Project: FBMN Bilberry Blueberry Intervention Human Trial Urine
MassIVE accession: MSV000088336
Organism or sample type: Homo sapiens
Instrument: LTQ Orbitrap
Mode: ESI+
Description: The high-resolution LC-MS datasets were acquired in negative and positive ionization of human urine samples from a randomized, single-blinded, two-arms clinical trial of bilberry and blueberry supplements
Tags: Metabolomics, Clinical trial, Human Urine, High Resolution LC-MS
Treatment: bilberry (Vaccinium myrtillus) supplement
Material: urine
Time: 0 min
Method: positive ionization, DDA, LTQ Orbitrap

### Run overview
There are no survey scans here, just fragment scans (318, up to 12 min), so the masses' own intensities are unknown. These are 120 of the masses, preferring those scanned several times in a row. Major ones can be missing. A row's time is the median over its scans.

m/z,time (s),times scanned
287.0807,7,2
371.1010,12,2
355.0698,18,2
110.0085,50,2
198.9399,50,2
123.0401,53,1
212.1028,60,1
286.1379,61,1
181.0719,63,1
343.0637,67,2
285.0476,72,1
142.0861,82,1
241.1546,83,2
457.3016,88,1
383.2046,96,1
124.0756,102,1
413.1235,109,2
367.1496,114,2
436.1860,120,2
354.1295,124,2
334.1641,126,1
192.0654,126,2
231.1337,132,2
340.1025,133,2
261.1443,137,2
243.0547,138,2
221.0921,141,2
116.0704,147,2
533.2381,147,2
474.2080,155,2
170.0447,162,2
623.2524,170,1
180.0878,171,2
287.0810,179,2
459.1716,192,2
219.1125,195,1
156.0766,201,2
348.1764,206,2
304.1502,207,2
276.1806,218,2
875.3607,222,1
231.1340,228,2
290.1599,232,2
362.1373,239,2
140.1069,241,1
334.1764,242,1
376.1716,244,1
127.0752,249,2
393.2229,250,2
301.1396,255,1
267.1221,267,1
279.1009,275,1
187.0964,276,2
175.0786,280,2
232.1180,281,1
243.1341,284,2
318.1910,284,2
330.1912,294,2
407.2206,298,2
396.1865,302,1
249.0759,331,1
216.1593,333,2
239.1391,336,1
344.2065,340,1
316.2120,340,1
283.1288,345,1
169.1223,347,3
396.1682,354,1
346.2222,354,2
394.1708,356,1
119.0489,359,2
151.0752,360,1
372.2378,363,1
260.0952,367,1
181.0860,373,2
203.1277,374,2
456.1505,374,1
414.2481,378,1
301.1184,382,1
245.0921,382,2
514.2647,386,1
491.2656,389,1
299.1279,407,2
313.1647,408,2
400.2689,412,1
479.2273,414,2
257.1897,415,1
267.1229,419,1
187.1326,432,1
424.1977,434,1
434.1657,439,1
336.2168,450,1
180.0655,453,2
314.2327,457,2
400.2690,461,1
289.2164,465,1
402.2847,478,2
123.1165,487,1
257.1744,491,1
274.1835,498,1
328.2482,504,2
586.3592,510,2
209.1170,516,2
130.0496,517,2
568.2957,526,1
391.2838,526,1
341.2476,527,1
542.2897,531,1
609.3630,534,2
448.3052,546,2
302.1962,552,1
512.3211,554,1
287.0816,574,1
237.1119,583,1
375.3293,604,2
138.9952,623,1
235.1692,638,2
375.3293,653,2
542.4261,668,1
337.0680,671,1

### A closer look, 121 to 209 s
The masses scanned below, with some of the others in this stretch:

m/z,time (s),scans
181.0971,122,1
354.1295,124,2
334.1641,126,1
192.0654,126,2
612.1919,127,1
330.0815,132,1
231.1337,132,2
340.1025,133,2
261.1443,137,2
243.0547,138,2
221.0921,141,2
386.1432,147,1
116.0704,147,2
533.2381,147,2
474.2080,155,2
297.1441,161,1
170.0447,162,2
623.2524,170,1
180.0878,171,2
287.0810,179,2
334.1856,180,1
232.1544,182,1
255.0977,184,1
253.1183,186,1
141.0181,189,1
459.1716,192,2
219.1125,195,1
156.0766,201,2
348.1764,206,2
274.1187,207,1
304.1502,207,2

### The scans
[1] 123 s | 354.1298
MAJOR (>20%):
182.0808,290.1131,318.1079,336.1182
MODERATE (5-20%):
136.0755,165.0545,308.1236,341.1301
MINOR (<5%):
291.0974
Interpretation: Tentatively Asp-Gly-Tyr, NC(CC(=O)O)C(=O)NCC(=O)NC(Cc1ccc(O)cc1)C(=O)O or a related isomer (C15H19N3O7, [M+H]+).
Assigned peaks: 336.1182 = C15H18N3O6+; 318.1079 = C15H16N3O5+; 308.1236 = C14H18N3O5+; 291.0974 = C14H15N2O5+; 290.1131 = C14H16N3O4+; 182.0808 = C9H12NO3+; 165.0545 = C9H9O3+; 136.0755 = C8H10NO+

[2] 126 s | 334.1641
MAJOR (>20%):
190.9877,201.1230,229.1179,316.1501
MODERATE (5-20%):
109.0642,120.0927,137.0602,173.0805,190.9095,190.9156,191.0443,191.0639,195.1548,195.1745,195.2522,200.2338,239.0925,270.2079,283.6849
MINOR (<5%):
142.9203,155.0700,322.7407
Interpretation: Unassigned.

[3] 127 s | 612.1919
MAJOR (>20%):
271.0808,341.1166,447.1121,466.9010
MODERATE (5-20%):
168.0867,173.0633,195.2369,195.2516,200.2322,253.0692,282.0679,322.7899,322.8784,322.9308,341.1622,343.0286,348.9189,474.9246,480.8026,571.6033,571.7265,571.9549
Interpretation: Best ion formula, uncertain: C27H34NO15+.
Assigned peaks: 447.1121 = C18H23O13+; 343.0286 = C13H11O11+; 271.0808 = C12H15O7+; 253.0692 = C12H13O6+; 168.0867 = C5H14NO5+

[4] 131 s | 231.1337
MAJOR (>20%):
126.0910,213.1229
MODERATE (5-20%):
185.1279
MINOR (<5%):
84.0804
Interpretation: Tentatively N,N'-Diacetyl-lysine, CC(=O)NCCCCC(NC(C)=O)C(=O)O (C10H18N2O4, [M+H]+). Class: Carboxylic acids and derivatives.
Assigned peaks: 213.1229 = C10H17N2O3+; 185.1279 = C9H17N2O2+; 126.0910 = C7H12NO+; 84.0804 = C5H10N+
Candidates for C10H18N2O4 [M+H]+, with the chance of each: N,N'-Diacetyl-lysine, CC(=O)NCCCCC(NC(C)=O)C(=O)O: 67%; none of these: 33%

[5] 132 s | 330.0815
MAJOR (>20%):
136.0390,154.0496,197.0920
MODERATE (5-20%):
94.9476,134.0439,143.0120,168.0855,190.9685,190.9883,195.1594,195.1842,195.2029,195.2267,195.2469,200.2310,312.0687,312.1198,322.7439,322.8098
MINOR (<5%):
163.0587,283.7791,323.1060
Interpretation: The ion is C13H16NO9+.
Assigned peaks: 190.9685 = C4HNO8+•; 154.0496 = C7H8NO3+; 136.0390 = C7H6NO2+; 134.0439 = C4H8NO4+

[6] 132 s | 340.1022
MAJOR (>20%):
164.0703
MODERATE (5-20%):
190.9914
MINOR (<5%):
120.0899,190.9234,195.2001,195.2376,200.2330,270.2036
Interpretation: The ion is C15H18NO8+.
Assigned peaks: 164.0703 = C9H10NO2+

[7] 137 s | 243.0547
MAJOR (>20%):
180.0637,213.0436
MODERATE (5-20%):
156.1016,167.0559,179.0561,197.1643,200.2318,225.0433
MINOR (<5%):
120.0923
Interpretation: Mass differences fit H2O to 225.0433, CH2O to 213.0436. Formula candidates: C8H11N4O3S+, score 0.74. The first would be C8H10N4O3S as [M+H]+. If C8H11N4O3S+: assigned product ions: 225.0433 C8H9N4O2S+, 213.0436 C7H9N4O2S+, 179.0561 C7H7N4O2+, 167.0559 C6H7N4O2+.

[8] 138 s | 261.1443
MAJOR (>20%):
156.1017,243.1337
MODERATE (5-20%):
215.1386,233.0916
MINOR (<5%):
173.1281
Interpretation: Tentatively CC(=O)NC(CCCCNC(C)C(=O)O)C(=O)O or a related isomer (C11H20N2O5, [M+H]+). Class: Carboxylic acids and derivatives.
Assigned peaks: 243.1337 = C11H19N2O4+; 215.1386 = C10H19N2O3+; 173.1281 = C8H17N2O2+; 156.1017 = C8H14NO2+
Candidates for C11H20N2O5 [M+H]+, with the chance of each: CC(=O)NC(CCCCNC(C)C(=O)O)C(=O)O: 46%; none of these: 54%

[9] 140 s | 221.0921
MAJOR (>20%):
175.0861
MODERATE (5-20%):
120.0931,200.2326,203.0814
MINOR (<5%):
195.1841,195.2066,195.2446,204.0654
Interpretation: Best ion formula, uncertain: C11H13N2O3+. This scan alone may not settle the call.
Assigned peaks: 204.0654 = C11H10NO3+; 203.0814 = C11H11N2O2+; 175.0861 = C10H11N2O+

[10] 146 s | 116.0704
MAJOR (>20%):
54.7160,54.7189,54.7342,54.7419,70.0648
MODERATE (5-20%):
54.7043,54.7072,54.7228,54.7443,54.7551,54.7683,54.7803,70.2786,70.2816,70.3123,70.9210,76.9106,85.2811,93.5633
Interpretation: Ion C5H10NO2+, likely [M+H]+ of C5H9NO2; structure open. Much of the strong signal is not assigned to this ion.

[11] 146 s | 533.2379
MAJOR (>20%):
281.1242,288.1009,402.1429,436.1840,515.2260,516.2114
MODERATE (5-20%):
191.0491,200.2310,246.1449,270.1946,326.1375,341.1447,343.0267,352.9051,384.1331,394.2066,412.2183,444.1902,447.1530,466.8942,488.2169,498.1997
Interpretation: Ion C21H37N6O8S+, likely [M+H]+ of C21H36N6O8S; structure open.
Assigned peaks: 516.2114 = C21H34N5O8S+; 515.2260 = C21H35N6O7S+; 498.1997 = C21H32N5O7S+; 488.2169 = C20H34N5O7S+; 447.1530 = C17H27N4O8S+; 444.1902 = C18H30N5O6S+; 436.1840 = C16H30N5O7S+; 412.2183 = C18H30N5O6+; 402.1429 = C15H24N5O6S+; 394.2066 = C18H28N5O5+; 384.1331 = C15H22N5O5S+; 341.1447 = C14H21N4O6+; 281.1242 = C12H17N4O4+; 246.1449 = C10H20N3O4+

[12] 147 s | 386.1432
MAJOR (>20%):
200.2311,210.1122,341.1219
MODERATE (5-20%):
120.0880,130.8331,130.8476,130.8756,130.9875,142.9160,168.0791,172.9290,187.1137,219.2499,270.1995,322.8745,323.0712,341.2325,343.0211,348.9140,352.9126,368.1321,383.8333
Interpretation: Mass differences fit H2O to 368.1321, CH3NO to 341.1219, C6H8O6 to 210.1122. Formula candidates: C17H24NO9+, score 0.15.

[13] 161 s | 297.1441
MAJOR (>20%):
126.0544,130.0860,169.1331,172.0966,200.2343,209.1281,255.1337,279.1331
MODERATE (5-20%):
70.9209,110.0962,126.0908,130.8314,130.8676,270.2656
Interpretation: Ion C14H21N2O5+, likely [M+H]+ of C14H20N2O5; structure open.
Assigned peaks: 279.1331 = C14H19N2O4+; 255.1337 = C12H19N2O4+; 209.1281 = C11H17N2O2+; 172.0966 = C8H14NO3+; 169.1331 = C9H17N2O+; 130.0860 = C6H12NO2+; 126.0908 = C7H12NO+; 126.0544 = C6H8NO2+; 110.0962 = C7H12N+
Candidates for C14H20N2O5 [M+H]+, with the chance of each: CC(=O)NC(CCCCn1cc(O)c(=O)cc1C)C(=O)O (in silico): 16%; CC(=O)NC(CCCCNCC(=O)c1ccco1)C(=O)O (in silico): 4%; CC(=O)NC(CCCCn1ccc(=O)c(O)c1C)C(=O)O (in silico): 3%; none of these: 77%

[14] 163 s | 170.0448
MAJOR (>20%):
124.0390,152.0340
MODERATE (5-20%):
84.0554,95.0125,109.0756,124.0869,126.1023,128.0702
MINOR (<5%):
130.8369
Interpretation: The ion is C7H8NO4+. This scan alone may not settle the call.
Assigned peaks: 152.0340 = C7H6NO3+; 124.0390 = C6H6NO2+; 95.0125 = C5H3O2+
Candidates for C7H7NO4 [M+H]+, with the chance of each: N-(2-furoyl)glycine, O=C(O)CNC(=O)c1ccco1: 21%; 3,5-Dihydroxyanthranilic acid, Nc1c(O)cc(O)cc1C(=O)O: 3%; none of these: 76%

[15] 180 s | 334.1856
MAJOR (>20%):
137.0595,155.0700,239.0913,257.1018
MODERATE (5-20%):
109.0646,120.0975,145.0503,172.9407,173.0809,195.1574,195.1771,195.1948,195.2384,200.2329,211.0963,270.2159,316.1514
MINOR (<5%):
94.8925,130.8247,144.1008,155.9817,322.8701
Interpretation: Best ion formula, uncertain: C15H28NO7+.
Assigned peaks: 257.1018 = C12H17O6+; 239.0913 = C12H15O5+; 173.0809 = C8H13O4+; 155.0700 = C8H11O3+; 144.1008 = C7H14NO2+; 137.0595 = C8H9O2+; 109.0646 = C7H9O+

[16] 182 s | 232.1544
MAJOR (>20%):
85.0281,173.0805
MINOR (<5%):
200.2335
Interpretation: Best ion formula, uncertain: C11H22NO4+.
Assigned peaks: 173.0805 = C8H13O4+; 85.0281 = C4H5O2+

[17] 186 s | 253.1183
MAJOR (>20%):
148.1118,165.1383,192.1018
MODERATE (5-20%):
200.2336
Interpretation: Ion C12H17N2O4+, likely [M+H]+ of C12H16N2O4; structure open. This scan alone may not settle the call.
Assigned peaks: 192.1018 = C11H14NO2+; 165.1383 = C10H17N2+; 148.1118 = C10H14N+

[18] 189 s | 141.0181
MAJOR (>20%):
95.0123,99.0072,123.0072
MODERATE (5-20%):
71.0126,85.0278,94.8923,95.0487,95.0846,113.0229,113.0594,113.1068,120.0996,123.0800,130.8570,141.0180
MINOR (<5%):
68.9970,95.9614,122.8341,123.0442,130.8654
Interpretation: The ion is C6H5O4+. This scan alone may not settle the call.
Assigned peaks: 141.0180 = C6H5O4+ (precursor); 113.0229 = C5H5O3+; 99.0072 = C4H3O3+; 95.0123 = C5H3O2+; 85.0278 = C4H5O2+; 71.0126 = C3H3O2+; 68.9970 = C3HO2+
Candidates for C6H4O4 [M+H]+, with the chance of each: 3,5-dihydroxycyclohexa-3,5-diene-1,2-dione, O=C1C=C(O)C=C(O)C1=O: 7%; 2-(5-oxofuran-2-ylidene)acetic acid, O=C(O)C=C1C=CC(=O)O1: 6%; none of these: 87%

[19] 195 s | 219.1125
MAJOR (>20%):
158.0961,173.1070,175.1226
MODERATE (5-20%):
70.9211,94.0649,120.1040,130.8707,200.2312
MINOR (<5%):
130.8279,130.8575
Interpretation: Ion C12H15N2O2+, likely [M+H]+ of C12H14N2O2; structure open.
Assigned peaks: 175.1226 = C11H15N2+; 173.1070 = C11H13N2+; 158.0961 = C11H12N+; 94.0649 = C6H8N+

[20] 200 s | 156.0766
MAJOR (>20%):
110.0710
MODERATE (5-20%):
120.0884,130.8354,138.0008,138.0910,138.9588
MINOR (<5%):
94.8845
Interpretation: Ion C6H10N3O2+, likely [M+H]+ of C6H9N3O2; structure open. Class: Carboxylic acids and derivatives.
Assigned peaks: 110.0710 = C5H8N3+
Candidates for C6H9N3O2 [M+H]+, with the chance of each: histidine, NC(Cc1c[nH]cn1)C(=O)O: 44%; Cc1ncc(N)n1CC(=O)O (in silico): 6%; none of these: 50%

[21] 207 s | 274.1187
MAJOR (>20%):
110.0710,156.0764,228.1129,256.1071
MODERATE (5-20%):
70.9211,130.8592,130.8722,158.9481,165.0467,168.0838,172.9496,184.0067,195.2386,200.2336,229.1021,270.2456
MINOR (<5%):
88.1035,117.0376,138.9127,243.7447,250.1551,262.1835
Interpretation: Ion C14H16N3O3+, likely [M+H]+ of C14H15N3O3; structure open. This scan alone may not settle the call.
Assigned peaks: 256.1071 = C14H14N3O2+; 228.1129 = C13H14N3O+; 156.0764 = C6H10N3O2+; 110.0710 = C5H8N3+
Candidates for C14H15N3O3 [M+H]+, with the chance of each: O=C(Cc1ccccc1)NC(Cc1cnc[nH]1)C(=O)O: 12%; none of these: 88%

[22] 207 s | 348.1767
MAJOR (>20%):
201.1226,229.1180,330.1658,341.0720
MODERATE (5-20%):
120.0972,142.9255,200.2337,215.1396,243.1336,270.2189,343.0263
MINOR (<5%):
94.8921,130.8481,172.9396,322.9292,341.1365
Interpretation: Mass differences fit H2O to 330.1658. Formula candidates: C14H26N3O7+, score 0.52. The first would be C14H25N3O7 as [M+H]+. If C14H26N3O7+: assigned product ions: 330.1658 C14H24N3O6+, 243.1336 C11H19N2O4+, 229.1180 C10H17N2O4+, 201.1226 C9H17N2O3+.

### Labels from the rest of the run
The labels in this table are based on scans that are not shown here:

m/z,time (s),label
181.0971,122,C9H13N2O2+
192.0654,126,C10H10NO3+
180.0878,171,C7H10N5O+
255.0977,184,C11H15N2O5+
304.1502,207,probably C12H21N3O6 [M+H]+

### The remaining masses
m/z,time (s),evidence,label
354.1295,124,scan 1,"tentatively Asp-Gly-Tyr or an isomer, C15H19N3O7 [M+H]+"
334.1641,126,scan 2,unassigned
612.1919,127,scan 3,tentatively C27H34NO15+
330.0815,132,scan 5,C13H16NO9+
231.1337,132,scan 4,"tentatively N,N'-Diacetyl-lysine, C10H18N2O4 [M+H]+"
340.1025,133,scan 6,C15H18NO8+
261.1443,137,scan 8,"tentatively CC(=O)NC(CCCCNC(C)C(=O)O)C(=O)O or an isomer, C11H20N2O5 [M+H]+"
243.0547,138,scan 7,unassigned
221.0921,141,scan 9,tentatively C11H13N2O3+
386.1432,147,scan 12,unassigned
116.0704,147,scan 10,probably C5H9NO2 [M+H]+ (the spectrum may be mixed)
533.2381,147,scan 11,probably C21H36N6O8S [M+H]+
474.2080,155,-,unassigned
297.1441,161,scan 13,probably C14H20N2O5 [M+H]+
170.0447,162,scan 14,probably C7H8NO4+
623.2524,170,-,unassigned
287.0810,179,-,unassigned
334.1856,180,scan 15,tentatively C15H28NO7+
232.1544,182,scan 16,tentatively C11H22NO4+
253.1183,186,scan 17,probably C12H16N2O4 [M+H]+
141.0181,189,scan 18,probably C6H5O4+
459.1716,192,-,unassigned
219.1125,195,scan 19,probably C12H14N2O2 [M+H]+
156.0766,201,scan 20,probably C6H9N3O2 [M+H]+
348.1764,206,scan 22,unassigned
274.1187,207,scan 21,probably C14H15N3O3 [M+H]+